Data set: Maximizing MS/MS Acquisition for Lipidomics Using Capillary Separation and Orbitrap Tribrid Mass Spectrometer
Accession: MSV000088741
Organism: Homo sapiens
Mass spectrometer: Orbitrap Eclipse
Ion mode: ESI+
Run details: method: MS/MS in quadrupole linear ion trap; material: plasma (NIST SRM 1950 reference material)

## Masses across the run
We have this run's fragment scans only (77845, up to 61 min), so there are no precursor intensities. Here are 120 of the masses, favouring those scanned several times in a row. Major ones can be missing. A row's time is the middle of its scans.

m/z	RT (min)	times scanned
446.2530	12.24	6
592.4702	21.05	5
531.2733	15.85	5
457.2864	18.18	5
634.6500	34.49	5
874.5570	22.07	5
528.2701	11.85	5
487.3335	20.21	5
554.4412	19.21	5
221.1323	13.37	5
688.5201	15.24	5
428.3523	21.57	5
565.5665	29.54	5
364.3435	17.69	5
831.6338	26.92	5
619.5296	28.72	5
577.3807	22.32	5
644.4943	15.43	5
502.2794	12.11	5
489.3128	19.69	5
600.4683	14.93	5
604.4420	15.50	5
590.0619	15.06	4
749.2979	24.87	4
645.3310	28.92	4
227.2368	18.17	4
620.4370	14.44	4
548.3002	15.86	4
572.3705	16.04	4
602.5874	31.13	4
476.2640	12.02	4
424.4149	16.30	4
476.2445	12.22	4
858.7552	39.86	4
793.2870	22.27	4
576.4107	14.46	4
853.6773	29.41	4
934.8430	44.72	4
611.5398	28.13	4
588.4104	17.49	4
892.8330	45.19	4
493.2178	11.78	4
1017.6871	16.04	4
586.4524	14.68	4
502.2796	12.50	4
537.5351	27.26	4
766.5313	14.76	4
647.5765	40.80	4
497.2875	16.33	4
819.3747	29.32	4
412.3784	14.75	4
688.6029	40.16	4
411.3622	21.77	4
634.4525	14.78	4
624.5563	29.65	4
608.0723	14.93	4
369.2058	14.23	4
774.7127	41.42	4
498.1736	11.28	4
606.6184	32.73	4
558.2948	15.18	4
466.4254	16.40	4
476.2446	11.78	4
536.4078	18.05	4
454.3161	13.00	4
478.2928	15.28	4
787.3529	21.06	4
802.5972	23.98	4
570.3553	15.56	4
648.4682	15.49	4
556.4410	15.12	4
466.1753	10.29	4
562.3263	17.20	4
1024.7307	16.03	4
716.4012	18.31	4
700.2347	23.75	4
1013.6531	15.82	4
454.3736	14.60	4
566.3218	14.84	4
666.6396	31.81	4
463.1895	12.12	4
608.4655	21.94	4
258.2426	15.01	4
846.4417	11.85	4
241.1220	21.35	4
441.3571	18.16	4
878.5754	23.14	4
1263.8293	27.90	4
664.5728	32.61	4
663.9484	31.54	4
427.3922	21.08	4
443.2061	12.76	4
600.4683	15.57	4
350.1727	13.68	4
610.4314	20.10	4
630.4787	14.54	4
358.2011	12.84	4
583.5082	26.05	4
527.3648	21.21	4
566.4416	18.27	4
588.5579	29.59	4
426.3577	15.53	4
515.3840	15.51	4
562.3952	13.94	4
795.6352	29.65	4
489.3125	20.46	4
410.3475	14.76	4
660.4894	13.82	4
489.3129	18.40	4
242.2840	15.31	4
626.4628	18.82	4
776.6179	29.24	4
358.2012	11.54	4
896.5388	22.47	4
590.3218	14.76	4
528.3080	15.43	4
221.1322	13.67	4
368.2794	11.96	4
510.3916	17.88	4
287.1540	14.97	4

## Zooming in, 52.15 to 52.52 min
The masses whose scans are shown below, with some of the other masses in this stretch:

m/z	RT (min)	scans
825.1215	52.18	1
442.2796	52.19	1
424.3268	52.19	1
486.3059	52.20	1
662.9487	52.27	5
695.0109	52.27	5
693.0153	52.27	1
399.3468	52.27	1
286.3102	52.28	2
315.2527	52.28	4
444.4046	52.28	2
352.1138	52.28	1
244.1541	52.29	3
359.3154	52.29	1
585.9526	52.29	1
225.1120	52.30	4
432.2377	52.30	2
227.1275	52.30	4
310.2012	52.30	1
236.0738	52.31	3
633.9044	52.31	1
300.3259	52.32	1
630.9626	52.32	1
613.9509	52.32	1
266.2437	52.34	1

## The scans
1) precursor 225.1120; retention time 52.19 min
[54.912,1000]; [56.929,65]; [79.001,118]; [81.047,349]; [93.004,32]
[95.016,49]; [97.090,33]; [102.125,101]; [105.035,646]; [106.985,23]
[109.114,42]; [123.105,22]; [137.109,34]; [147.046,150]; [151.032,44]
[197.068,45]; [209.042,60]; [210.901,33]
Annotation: Composition C12H17O4+; not identified further. This scan alone may not settle the call.

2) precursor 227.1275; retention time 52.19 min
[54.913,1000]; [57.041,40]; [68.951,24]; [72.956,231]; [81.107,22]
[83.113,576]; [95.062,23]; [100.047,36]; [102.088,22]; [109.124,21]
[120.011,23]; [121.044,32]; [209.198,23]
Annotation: Tentative composition C12H19O4+. This scan alone may not settle the call. Much of the strong signal is not assigned to this ion.

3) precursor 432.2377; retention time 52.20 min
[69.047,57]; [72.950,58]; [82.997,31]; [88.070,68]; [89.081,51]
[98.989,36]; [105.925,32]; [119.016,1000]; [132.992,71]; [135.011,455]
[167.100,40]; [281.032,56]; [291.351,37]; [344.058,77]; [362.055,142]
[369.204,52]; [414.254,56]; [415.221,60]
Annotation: Tentative composition C24H34NO6+. This scan alone may not settle the call. Much of the strong signal is not assigned to this ion.

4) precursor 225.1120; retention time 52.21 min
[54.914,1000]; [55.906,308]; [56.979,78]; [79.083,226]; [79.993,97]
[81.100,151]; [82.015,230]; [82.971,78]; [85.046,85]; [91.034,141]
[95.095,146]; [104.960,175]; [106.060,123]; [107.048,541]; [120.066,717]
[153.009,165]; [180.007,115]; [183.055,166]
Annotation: Composition C12H17O4+; not identified further. This scan alone may not settle the call. Much of the strong signal is not assigned to this ion.

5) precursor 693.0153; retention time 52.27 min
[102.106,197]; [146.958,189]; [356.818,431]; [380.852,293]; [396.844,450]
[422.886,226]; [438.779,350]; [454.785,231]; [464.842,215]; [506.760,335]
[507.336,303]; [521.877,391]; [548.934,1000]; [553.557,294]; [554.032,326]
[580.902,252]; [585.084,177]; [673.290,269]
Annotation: Reads as inorganic or metal-containing ion. Confidence 0.65.

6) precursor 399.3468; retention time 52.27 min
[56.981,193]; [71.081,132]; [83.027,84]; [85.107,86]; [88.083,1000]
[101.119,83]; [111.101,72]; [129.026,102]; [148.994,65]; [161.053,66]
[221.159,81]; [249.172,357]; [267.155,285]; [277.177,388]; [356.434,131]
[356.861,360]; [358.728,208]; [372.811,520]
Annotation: Tentative composition C24H47O4+. Much of the strong signal is not assigned to this ion.

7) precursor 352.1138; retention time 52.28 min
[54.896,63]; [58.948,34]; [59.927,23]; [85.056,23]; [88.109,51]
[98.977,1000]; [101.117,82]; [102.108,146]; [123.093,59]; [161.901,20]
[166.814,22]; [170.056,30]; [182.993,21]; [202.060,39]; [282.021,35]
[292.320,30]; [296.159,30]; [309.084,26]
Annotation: Candidate ion formulas, none certain: C16H19FN3O3S+, score 0.46.

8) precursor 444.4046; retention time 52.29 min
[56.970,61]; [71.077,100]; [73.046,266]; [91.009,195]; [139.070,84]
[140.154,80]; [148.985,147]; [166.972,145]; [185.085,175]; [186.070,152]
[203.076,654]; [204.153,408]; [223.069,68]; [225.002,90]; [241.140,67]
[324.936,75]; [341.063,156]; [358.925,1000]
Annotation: Composition C26H54NO4+; not identified further. This scan alone may not settle the call. Much of the strong signal is not assigned to this ion.

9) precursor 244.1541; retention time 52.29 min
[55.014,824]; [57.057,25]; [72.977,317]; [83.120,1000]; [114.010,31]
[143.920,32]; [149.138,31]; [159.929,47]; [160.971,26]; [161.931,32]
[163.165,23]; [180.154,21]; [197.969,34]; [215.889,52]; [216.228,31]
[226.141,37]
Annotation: Tentative composition C12H22NO4+. Much of the strong signal is not assigned to this ion.

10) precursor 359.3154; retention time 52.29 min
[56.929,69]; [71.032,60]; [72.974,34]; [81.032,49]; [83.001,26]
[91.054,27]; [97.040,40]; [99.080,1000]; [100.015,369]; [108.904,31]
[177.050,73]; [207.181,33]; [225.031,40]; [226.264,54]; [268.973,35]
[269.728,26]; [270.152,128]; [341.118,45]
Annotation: Tentative composition C21H43O4+. Confidence 0.84.
Peaks: 99.080 C6H11O+

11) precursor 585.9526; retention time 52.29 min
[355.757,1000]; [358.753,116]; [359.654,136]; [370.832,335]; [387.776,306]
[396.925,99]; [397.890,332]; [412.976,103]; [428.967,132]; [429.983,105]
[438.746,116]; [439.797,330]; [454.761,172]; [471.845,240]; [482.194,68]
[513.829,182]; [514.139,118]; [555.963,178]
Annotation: Reads as inorganic or metal-containing ion. Confidence 0.65.

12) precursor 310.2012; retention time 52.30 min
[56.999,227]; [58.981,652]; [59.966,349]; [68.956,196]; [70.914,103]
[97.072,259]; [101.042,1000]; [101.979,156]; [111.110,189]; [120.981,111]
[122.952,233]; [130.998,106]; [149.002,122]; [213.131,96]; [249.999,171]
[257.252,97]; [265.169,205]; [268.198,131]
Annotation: Tentative composition C17H28NO4+. Much of the strong signal is not assigned to this ion.

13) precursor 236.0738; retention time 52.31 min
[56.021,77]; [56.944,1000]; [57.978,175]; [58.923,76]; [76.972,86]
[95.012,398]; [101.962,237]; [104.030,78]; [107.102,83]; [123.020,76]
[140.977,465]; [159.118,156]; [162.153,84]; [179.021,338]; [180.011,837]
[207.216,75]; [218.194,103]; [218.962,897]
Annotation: Neutral losses: C4H8 to 180.011.

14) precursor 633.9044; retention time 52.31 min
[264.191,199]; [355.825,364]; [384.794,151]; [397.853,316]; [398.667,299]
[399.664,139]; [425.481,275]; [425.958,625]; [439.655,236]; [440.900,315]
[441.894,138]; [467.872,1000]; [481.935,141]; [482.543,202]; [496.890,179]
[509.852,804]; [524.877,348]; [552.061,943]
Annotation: Reads as inorganic or metal-containing ion. Confidence 0.65.

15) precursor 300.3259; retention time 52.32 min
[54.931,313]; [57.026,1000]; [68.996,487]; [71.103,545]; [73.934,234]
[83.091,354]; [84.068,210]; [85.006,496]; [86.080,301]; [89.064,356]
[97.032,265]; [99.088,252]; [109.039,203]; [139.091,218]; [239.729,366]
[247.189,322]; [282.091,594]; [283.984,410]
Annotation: No confident match or formula.

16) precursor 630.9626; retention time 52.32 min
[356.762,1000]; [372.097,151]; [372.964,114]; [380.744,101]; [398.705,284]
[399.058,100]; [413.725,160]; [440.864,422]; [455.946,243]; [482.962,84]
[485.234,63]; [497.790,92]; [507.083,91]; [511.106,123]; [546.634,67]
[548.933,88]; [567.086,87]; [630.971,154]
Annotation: Reads as inorganic or metal-containing ion. Confidence 0.65.

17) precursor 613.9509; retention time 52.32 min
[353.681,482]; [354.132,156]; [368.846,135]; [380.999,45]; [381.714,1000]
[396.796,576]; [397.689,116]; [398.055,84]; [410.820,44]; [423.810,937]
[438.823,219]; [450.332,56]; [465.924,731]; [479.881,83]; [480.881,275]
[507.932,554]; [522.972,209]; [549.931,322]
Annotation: Reads as inorganic or metal-containing ion. Confidence 0.65.

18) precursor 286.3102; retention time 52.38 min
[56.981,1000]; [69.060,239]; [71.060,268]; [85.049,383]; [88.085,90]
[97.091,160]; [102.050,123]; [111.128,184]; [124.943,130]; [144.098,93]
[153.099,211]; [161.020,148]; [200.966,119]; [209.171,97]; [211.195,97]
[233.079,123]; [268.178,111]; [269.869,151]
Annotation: Tentative composition C18H40NO+. Much of the strong signal is not assigned to this ion.

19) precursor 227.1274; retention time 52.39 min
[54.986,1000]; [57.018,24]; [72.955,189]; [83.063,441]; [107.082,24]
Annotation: Tentative composition C12H19O4+. This scan alone may not settle the call. Much of the strong signal is not assigned to this ion.

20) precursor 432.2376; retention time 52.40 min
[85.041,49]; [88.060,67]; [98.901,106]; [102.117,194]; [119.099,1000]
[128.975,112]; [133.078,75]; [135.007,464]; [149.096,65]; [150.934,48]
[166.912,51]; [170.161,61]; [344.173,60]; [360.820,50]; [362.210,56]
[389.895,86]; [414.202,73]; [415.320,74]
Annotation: Tentative composition C24H34NO6+. This scan alone may not settle the call. Much of the strong signal is not assigned to this ion.

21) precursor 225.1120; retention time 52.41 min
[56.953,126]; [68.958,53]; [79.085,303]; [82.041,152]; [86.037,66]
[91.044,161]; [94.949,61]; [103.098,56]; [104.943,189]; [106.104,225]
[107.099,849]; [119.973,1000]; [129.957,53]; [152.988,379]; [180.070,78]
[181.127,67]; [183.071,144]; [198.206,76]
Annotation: Composition C12H17O4+; not identified further. This scan alone may not settle the call. Much of the strong signal is not assigned to this ion.

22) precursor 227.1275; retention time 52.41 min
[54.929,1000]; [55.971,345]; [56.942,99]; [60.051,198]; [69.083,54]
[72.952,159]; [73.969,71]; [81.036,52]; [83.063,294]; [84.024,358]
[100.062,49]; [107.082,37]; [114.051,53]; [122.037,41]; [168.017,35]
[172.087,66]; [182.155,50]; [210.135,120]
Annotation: Composition C12H19O4+; not identified further. This scan alone may not settle the call. Much of the strong signal is not assigned to this ion.

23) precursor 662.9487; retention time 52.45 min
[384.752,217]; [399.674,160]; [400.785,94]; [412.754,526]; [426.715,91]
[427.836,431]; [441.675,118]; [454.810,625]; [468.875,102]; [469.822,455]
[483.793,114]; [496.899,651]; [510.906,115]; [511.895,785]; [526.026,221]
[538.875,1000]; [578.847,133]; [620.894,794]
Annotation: Reads as inorganic or metal-containing ion. Confidence 0.65.

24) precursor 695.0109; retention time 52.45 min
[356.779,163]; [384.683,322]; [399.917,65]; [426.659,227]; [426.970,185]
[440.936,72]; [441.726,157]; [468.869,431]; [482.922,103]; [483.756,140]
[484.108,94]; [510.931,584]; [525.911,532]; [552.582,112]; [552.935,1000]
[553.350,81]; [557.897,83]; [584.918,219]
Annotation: Reads as inorganic or metal-containing ion. Confidence 0.65.

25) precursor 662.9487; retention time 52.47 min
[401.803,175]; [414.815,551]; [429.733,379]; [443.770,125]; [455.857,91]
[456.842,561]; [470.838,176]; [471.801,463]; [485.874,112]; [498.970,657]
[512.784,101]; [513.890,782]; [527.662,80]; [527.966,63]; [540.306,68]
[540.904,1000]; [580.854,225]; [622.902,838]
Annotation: Reads as inorganic or metal-containing ion. Confidence 0.65.

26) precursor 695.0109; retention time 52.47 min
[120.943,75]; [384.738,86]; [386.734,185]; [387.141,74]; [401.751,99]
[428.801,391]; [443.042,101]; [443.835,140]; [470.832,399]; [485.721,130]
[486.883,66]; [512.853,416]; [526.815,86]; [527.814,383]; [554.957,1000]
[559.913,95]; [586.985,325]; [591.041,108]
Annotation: Reads as inorganic or metal-containing ion. Confidence 0.65.

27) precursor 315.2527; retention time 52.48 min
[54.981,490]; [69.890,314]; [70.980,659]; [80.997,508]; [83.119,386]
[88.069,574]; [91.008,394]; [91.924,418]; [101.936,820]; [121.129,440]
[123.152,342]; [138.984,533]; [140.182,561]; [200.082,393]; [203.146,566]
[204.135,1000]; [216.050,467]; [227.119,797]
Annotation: Tentative composition C18H35O4+. Much of the strong signal is not assigned to this ion.

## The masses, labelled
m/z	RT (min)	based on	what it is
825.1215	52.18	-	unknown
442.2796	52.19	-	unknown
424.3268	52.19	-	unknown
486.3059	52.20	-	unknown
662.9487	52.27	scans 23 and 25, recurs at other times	probably an inorganic or metal-containing ion (perhaps background, or a peak's tail)
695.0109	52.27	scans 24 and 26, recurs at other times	probably an inorganic or metal-containing ion (perhaps background, or a peak's tail)
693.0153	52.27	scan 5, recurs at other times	probably an inorganic or metal-containing ion (perhaps background, or a peak's tail)
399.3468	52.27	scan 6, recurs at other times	tentatively C24H47O4+ (the spectrum may be mixed) (perhaps background, or a peak's tail)
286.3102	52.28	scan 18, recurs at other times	tentatively C18H40NO+ (the spectrum may be mixed) (perhaps background, or a peak's tail)
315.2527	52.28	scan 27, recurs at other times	tentatively C18H35O4+ (the spectrum may be mixed) (perhaps background, or a peak's tail)
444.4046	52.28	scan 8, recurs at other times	probably C26H54NO4+ (the spectrum may be mixed) (perhaps background, or a peak's tail)
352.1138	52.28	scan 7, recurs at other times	unknown (perhaps background, or a peak's tail)
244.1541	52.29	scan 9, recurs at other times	tentatively C12H22NO4+ (the spectrum may be mixed) (perhaps background, or a peak's tail)
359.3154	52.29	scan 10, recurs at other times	tentatively C21H43O4+ (perhaps background, or a peak's tail)
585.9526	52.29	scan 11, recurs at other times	probably an inorganic or metal-containing ion (perhaps background, or a peak's tail)
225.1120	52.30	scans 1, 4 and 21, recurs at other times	probably C12H17O4+ (perhaps background, or a peak's tail)
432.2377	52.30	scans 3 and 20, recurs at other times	tentatively C24H34NO6+ (the spectrum may be mixed) (perhaps background, or a peak's tail)
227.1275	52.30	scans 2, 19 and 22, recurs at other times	tentatively C12H19O4+ (the spectrum may be mixed) (perhaps background, or a peak's tail)
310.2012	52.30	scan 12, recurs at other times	tentatively C17H28NO4+ (the spectrum may be mixed) (perhaps background, or a peak's tail)
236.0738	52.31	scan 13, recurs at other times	unknown (perhaps background, or a peak's tail)
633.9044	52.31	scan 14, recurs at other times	probably an inorganic or metal-containing ion (perhaps background, or a peak's tail)
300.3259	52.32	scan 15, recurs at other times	unknown (perhaps background, or a peak's tail)
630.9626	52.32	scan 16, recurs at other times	probably an inorganic or metal-containing ion (perhaps background, or a peak's tail)
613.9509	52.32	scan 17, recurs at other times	probably an inorganic or metal-containing ion (perhaps background, or a peak's tail)
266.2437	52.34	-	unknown